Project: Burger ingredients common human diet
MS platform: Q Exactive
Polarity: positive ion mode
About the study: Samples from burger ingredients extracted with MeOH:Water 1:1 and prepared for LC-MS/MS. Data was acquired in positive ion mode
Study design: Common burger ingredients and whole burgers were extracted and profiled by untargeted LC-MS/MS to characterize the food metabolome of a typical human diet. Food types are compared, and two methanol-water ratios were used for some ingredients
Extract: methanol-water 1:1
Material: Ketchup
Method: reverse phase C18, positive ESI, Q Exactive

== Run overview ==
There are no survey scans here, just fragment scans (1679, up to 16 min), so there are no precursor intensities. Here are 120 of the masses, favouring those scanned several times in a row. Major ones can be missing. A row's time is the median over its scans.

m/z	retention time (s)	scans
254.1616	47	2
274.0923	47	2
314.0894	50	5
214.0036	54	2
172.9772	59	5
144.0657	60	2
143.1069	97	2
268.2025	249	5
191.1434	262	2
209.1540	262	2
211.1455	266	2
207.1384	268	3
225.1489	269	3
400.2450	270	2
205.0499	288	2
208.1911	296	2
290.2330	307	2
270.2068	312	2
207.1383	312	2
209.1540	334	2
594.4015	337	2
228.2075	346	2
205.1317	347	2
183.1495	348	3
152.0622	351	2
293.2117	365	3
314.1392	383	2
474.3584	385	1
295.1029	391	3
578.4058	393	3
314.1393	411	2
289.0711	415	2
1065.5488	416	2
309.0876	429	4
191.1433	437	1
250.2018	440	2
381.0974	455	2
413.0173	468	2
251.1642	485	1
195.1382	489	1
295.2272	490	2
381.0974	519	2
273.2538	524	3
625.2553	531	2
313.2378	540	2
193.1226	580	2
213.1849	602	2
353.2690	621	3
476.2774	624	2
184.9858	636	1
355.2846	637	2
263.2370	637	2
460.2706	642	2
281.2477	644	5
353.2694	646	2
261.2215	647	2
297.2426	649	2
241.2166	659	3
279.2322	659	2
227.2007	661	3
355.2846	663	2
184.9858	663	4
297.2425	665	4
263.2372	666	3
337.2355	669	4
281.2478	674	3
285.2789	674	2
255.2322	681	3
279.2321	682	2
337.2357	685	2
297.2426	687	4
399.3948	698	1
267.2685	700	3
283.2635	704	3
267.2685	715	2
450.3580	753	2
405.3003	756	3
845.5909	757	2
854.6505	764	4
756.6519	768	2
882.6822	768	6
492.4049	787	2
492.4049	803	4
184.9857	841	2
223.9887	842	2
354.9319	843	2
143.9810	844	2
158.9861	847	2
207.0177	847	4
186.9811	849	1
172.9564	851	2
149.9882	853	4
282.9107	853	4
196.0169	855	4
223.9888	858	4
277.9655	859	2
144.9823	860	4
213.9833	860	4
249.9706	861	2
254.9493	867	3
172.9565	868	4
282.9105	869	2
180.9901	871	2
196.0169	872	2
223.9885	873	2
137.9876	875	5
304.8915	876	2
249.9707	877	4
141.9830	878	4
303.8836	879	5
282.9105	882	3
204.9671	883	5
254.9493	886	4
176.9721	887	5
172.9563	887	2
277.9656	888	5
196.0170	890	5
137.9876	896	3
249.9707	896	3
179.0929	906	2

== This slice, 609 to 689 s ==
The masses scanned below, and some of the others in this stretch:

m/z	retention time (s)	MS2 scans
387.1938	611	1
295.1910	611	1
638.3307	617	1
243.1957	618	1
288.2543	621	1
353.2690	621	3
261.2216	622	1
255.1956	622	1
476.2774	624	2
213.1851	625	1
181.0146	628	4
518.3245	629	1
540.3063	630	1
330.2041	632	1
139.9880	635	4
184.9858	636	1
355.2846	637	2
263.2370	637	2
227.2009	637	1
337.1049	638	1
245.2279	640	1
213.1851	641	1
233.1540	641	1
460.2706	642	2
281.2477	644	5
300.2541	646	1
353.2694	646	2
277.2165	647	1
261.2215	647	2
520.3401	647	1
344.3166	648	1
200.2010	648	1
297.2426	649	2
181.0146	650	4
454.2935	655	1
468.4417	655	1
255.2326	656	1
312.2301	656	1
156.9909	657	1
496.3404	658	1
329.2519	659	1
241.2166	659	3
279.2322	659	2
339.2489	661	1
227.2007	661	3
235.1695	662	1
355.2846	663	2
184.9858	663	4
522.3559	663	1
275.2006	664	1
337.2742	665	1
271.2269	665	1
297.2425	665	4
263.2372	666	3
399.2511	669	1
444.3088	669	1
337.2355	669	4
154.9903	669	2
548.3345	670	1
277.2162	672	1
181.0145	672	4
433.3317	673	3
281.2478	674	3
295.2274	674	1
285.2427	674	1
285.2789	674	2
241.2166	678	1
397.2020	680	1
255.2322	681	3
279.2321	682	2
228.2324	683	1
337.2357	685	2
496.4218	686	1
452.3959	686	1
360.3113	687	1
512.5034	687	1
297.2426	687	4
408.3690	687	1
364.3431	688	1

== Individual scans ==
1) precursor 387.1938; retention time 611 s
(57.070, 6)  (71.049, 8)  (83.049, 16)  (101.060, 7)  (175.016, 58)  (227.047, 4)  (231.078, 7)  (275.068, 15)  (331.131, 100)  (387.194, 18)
Neutral losses: C4H8 to 331.131. Assigned ions: 101.060 C5H9O2+, 83.049 C5H7O+, 71.049 C4H7O+, 57.070 C4H9+. Tentative composition C21H27N2O5+.

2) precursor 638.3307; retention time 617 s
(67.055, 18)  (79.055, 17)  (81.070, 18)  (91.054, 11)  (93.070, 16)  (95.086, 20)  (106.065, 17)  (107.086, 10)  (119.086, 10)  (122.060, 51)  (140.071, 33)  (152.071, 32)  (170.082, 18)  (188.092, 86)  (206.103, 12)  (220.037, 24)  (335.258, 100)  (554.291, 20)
Tentatively Hexosyl LPE 18:3, CCC=CCC=CCC=CCCCCCCCC(=O)OC(CO)COP(=O)(O)OCCNC1OC(CO)C(O)C(O)C1O or a related isomer (C29H52NO12P, [M+H]+). Likely class: Glycerophospholipids.

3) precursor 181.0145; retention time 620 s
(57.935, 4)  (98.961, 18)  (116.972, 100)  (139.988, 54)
Reads as inorganic or metal-containing ion.

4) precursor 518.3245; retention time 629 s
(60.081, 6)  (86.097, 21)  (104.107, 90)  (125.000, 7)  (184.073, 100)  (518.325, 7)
Peaks explained: 184.073 C5H15NO4P+, 125.000 C2H6O4P+, 104.107 C5H14NO+, 86.097 C5H12N+. lysophosphatidylcholine; LPC 18:3; C26H48NO7P; [M+H]+.

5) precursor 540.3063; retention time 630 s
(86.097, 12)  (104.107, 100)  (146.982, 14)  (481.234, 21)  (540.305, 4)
Comes out with scan 4, and together they fit one molecule, C26H48NO7P, as [M+H]+ there and [M+Na]+ here. That would make the ion C26H48NNaO7P+.

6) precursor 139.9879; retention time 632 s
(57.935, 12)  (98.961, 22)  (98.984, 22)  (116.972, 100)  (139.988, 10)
Reads as inorganic or metal-containing ion.

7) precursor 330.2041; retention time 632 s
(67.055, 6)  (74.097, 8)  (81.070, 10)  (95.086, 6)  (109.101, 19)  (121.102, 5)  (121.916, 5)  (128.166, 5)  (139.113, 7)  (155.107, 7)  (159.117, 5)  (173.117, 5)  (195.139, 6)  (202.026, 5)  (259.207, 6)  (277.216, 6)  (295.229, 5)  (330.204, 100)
By mass alone: 155.107 C9H15O2+, 109.101 C8H13+, 81.070 C6H9+, 74.097 C4H12N+, 67.055 C5H7+. No formula scored well. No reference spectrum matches.

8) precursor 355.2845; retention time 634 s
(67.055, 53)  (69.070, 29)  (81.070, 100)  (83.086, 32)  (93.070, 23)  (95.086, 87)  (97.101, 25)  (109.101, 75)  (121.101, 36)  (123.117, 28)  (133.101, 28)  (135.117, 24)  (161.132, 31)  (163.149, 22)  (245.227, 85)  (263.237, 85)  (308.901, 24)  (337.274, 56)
Neutral losses: H2O to 337.274. Assigned ions: 263.237 C18H31O+, 95.086 C7H11+, 81.070 C6H9+. C21H39O4+; most likely C21H38O4 as [M+H]+. No structure assigned.

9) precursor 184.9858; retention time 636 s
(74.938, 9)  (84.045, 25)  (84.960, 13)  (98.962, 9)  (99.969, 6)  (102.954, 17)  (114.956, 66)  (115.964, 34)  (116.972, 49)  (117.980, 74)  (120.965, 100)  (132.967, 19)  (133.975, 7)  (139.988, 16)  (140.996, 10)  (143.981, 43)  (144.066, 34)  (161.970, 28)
Reads as inorganic or metal-containing ion.

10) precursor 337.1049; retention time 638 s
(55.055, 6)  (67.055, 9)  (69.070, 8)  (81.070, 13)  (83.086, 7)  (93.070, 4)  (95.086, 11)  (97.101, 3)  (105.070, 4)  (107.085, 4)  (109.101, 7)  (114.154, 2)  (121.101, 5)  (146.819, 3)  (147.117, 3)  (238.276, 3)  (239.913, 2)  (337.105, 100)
Assigned ions: 95.086 C7H11+, 81.070 C6H9+. C18H18NaO5+; most likely C18H18O5 as [M+Na]+. No structure assigned.

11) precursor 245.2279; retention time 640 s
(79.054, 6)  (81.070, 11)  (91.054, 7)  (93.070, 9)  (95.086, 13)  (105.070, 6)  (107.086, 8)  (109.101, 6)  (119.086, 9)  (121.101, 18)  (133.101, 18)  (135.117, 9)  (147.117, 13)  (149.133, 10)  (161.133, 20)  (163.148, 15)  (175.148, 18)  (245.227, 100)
By mass alone: 163.148 C12H19+, 161.133 C12H17+, 147.117 C11H15+, 133.101 C10H13+, 121.101 C9H13+. No formula scored well. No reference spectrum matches.

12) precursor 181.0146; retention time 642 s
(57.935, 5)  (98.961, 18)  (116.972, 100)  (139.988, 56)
Reads as inorganic or metal-containing ion.

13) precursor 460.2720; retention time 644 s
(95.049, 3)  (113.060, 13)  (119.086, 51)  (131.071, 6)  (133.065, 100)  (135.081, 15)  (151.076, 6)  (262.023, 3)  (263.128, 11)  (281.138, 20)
Peaks explained: 281.138 C15H21O5+, 135.081 C9H11O+, 133.065 C9H9O+, 119.086 C9H11+. Tentative composition C26H38NO6+.

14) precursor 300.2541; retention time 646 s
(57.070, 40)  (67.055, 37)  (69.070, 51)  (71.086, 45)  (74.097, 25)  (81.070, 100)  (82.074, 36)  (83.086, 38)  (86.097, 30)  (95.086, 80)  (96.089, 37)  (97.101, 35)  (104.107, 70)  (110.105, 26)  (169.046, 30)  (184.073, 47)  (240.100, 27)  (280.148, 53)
By mass alone: 104.107 C5H14NO+, 95.086 C7H11+, 81.070 C6H9+, 71.086 C5H11+, 69.070 C5H9+. Possible markers: 104.107 (choline). Tentative formulas, best first: C17H34NO3+, score 0.49. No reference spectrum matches.

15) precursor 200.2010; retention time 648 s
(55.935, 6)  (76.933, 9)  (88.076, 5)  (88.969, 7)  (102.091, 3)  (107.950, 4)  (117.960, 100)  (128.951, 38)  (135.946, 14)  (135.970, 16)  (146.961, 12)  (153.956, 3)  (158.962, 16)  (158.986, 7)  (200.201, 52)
The ion is C12H26NO+. Some main peaks are unassigned, so the spectrum may be mixed.

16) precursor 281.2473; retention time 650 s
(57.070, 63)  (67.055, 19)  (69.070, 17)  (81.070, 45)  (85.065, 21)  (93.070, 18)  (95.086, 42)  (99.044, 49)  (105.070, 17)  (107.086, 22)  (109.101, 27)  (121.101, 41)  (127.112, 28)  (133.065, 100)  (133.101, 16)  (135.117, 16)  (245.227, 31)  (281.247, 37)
Neutral losses: 2 H2O to 245.227. The ion is C18H33O2+.

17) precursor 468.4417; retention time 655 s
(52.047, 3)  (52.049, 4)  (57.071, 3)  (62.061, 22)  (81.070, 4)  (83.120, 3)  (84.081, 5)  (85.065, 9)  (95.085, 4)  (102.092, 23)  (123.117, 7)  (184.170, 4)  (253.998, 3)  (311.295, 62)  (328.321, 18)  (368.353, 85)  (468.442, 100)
Fragment formulas: 368.353 C23H46NO2+, 311.295 C20H39O2+. [M+H]+ of C29H57NO3; probably CCCCCCCCCCCCCCCCCC(=O)OCCN1C(C)(C)CC(O)CC1(C)C or a near isomer. Likely class: Fatty Acyls.

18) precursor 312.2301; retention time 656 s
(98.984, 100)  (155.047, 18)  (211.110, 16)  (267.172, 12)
Neutral losses: C2H7N to 267.172. Fragments: 267.172 C12H28O4P+, 211.110 C8H20O4P+, 155.047 C4H12O4P+, 98.984 H4O4P+. C14H35NO4P+; most likely C14H31O4P as [M+NH4]+. No structure assigned. Likely class: Organic phosphoric acids and derivatives.
Possible structures for C14H31O4P [M+NH4]+ (probability):
  dibutyl hexyl phosphate, CCCCCCOP(=O)(OCCCC)OCCCC, p=0.11
  butyl ethyl octyl phosphate, CCCCCCCCOP(=O)(OCC)OCCCC, p=0.04
  not listed, p=0.85

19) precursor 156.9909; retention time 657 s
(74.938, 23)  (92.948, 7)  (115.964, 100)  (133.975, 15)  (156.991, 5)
Reads as inorganic or metal-containing ion.

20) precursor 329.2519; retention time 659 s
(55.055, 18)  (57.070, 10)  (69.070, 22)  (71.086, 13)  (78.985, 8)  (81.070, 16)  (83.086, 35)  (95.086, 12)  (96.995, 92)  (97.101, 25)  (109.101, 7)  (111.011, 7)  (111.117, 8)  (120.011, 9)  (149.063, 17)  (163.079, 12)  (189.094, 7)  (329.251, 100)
C18H34NO4+; most likely C18H30O4 as [M+NH4]+. No structure assigned. What was isolated is the M+1 isotope of that ion.

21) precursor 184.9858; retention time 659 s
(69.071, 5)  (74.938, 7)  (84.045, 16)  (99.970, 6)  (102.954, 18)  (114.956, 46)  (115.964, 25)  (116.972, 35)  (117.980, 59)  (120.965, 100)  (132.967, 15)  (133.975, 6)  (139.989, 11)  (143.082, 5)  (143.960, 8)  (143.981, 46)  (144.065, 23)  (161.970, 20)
Reads as inorganic or metal-containing ion.

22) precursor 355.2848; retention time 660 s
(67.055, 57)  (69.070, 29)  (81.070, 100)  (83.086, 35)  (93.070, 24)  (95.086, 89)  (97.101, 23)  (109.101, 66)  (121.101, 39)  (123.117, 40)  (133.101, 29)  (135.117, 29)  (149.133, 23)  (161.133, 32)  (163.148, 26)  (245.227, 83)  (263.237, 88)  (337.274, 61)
Neutral losses: H2O to 337.274. Assigned product ions: 263.237 C18H31O+, 95.086 C7H11+, 81.070 C6H9+. C21H39O4+; most likely C21H38O4 as [M+H]+. No structure assigned.

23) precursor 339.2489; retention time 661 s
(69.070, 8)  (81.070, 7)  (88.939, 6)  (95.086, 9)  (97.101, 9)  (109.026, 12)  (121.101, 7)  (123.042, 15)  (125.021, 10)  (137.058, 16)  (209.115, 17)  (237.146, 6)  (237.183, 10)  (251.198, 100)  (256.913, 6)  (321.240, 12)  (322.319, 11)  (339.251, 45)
By mass alone: 121.101 C9H13+, 97.101 C7H13+, 95.086 C7H11+, 81.070 C6H9+, 69.070 C5H9+. No formula scored well. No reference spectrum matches.

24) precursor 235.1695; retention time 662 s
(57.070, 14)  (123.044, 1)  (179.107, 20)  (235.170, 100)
Neutral losses: C4H8 to 179.107. Peaks explained: 179.107 C11H15O2+, 57.070 C4H9+. [M+H]+ of C15H22O2, probably 3,5-Ditert-butyl-4-hydroxybenzaldehyde, CC(C)(C)c1cc(C=O)cc(C(C)(C)C)c1O.
Possible structures for C15H22O2 [M+H]+ (probability):
  3,5-Ditert-butyl-4-hydroxybenzaldehyde, CC(C)(C)c1cc(C=O)cc(C(C)(C)C)c1O, p=0.88
  3,5-Di-tert-butylsalicylaldehyde, CC(C)(C)c1cc(C=O)c(O)c(C(C)(C)C)c1, p=0.06
  not listed, p=0.06

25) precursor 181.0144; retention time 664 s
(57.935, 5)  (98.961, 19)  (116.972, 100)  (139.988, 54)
Reads as inorganic or metal-containing ion.

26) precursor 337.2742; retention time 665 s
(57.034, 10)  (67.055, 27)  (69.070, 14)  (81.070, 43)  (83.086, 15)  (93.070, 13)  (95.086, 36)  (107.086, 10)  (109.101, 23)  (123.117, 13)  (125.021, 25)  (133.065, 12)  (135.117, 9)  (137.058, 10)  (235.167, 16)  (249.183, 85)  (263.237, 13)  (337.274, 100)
Elutes with scan 22, and the two masses fit one molecule, C21H38O4, as [M+H]+ there and [M+H-H2O]+ here. That would make the ion C21H37O3+.

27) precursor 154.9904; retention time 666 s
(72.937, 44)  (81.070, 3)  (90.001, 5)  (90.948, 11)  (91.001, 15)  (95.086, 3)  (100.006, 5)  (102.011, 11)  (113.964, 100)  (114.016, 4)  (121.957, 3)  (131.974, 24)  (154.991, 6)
Probably not a sample metabolite as such: iron adduct ion, FeC4H7N2O+.

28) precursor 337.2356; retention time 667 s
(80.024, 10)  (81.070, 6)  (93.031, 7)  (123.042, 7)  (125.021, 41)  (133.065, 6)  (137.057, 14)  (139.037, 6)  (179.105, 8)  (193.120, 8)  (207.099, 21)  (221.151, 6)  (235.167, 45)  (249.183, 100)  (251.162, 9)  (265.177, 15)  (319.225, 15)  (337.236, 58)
Neutral losses: H2O to 319.225. Tentative composition C18H34NaO4+. A better scan would help confirm this.

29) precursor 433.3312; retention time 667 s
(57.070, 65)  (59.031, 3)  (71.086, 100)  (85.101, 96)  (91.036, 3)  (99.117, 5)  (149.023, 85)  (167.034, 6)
Fragments: 149.023 C8H5O3+, 85.101 C6H13+, 71.086 C5H11+. C27H45O4+; most likely C27H44O4 as [M+H]+. No structure assigned. Likely class: Benzene and substituted derivatives.
Possible structures for C27H44O4 [M+H]+ (probability):
  CC(C)CCCCCCCOC(=O)c1ccccc1C(=O)OCCCCCCC(C)C, p=0.14
  2-O-decyl 1-O-nonyl benzene-1,2-dicarboxylate, CCCCCCCCCCOC(=O)c1ccccc1C(=O)OCCCCCCCCC, p=0.09
  not listed, p=0.77

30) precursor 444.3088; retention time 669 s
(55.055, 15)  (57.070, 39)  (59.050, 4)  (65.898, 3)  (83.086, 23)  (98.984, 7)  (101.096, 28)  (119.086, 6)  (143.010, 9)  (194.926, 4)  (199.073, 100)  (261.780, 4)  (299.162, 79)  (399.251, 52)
Neutral losses: C2H7N to 399.251. Fragments: 299.162 C12H28O6P+, 199.073 C6H16O5P+. C20H47NO7P+; most likely C20H43O7P as [M+NH4]+. No structure assigned. Likely class: Organic phosphoric acids and derivatives.

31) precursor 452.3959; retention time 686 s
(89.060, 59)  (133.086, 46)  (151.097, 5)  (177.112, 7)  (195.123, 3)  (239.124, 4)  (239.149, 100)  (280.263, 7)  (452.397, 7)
Fragments: 239.149 C10H23O6+, 151.097 C6H15O4+. [M+NH4]+ of C24H50O6; probably CCCCCCCCCCCCCCOCCOCCOCCOCCOCCO or a near isomer. Likely class: Organooxygen compounds.

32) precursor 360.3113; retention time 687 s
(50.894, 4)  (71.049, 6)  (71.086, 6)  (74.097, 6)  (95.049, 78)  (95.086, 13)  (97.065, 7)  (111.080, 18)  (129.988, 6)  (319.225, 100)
Tentative composition C20H42NO4+. This ion alone may not settle the call.

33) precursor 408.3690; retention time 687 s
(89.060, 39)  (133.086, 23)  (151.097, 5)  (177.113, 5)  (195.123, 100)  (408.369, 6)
Assigned product ions: 195.123 C8H19O5+, 151.097 C6H15O4+. C22H50NO5+; most likely C22H46O5 as [M+NH4]+. No structure assigned. Likely class: Organooxygen compounds.
Possible structures for C22H46O5 [M+NH4]+ (probability):
  2-[2-[2-(2-tetradecoxyethoxy)ethoxy]ethoxy]ethanol, CCCCCCCCCCCCCCOCCOCCOCCOCCO, p=0.30
  CCCCCCCCCCCCC(C)OCCOCCOCCOCCO (in silico), p=0.03
  not listed, p=0.67

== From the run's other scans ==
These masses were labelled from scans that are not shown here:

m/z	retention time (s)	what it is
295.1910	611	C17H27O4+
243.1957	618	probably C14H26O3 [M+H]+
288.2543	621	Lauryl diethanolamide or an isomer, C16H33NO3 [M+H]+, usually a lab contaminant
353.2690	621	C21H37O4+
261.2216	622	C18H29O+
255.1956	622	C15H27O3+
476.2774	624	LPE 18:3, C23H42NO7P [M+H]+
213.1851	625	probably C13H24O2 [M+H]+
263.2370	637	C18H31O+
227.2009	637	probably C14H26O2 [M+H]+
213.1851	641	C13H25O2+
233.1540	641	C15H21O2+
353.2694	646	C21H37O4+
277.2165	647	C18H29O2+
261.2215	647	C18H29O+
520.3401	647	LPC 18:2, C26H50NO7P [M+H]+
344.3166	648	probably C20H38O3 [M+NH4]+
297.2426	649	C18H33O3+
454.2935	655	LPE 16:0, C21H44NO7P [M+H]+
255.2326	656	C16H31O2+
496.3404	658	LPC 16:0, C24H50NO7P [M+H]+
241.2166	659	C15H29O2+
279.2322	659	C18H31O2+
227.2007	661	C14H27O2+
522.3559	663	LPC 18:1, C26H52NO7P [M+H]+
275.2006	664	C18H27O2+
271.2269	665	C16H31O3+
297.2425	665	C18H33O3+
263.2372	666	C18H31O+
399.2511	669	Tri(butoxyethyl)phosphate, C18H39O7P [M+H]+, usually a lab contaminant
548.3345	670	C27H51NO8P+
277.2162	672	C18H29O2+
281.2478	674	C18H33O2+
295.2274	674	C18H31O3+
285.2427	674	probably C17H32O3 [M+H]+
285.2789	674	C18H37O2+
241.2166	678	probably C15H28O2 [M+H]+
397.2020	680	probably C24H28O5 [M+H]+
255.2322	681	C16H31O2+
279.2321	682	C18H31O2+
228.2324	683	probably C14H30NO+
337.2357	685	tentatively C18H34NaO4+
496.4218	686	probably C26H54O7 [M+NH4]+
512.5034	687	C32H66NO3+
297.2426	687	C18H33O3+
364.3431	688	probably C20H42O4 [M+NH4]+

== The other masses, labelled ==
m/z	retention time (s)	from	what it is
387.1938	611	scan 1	tentatively C21H27N2O5+
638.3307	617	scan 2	tentatively Hexosyl LPE 18:3 or an isomer, C29H52NO12P [M+H]+
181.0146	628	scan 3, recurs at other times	probably an inorganic or metal-containing ion (perhaps background, or a peak's tail)
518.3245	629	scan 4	LPC 18:3, C26H48NO7P [M+H]+
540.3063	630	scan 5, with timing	probably [M+Na]+ of the molecule that gives 518.3245 (LPC 18:3)
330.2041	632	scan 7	not assigned
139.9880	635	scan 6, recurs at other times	probably an inorganic or metal-containing ion (perhaps background, or a peak's tail)
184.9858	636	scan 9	probably an inorganic or metal-containing ion
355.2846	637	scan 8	probably C21H38O4 [M+H]+
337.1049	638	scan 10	probably C18H18O5 [M+Na]+
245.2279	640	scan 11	not assigned
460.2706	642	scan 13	tentatively C26H38NO6+
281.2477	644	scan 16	C18H33O2+
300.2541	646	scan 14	not assigned
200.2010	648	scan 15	probably C12H26NO+ (the spectrum may be mixed)
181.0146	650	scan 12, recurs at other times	probably an inorganic or metal-containing ion (perhaps background, or a peak's tail)
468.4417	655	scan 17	likely CCCCCCCCCCCCCCCCCC(=O)OCCN1C(C)(C)CC(O)CC1(C)C or an isomer, C29H57NO3 [M+H]+, usually a lab contaminant
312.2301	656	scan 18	probably C14H31O4P [M+NH4]+
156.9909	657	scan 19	probably an inorganic or metal-containing ion
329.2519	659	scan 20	perhaps an isotope peak of C18H34NO4+
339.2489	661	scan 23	not assigned
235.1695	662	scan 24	likely 3,5-Ditert-butyl-4-hydroxybenzaldehyde, C15H22O2 [M+H]+, usually a lab contaminant
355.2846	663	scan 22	probably C21H38O4 [M+H]+
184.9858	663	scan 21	probably an inorganic or metal-containing ion
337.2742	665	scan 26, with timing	probably [M+H-H2O]+ of the molecule that gives 355.2846 (C21H38O4)
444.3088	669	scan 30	probably C20H43O7P [M+NH4]+
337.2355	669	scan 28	tentatively C18H34NaO4+
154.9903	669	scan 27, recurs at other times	probably an iron adduct ion (perhaps background, or a peak's tail)
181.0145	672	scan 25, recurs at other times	probably an inorganic or metal-containing ion (perhaps background, or a peak's tail)
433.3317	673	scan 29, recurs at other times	probably C27H44O4 [M+H]+ (perhaps background, or a peak's tail)
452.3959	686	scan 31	likely CCCCCCCCCCCCCCOCCOCCOCCOCCOCCO or an isomer, C24H50O6 [M+NH4]+, usually a lab contaminant
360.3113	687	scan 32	tentatively C20H42NO4+
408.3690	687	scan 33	probably C22H46O5 [M+NH4]+

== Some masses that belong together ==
- At 629 s, 2 masses probably come from one molecule, LPC 18:3 (C26H48NO7P): 518.3245 [M+H]+ and 540.3063 [M+Na]+.
- At 663 s, 2 masses probably come from one molecule, C21H38O4: 355.2846 [M+H]+ and 337.2742 [M+H-H2O]+.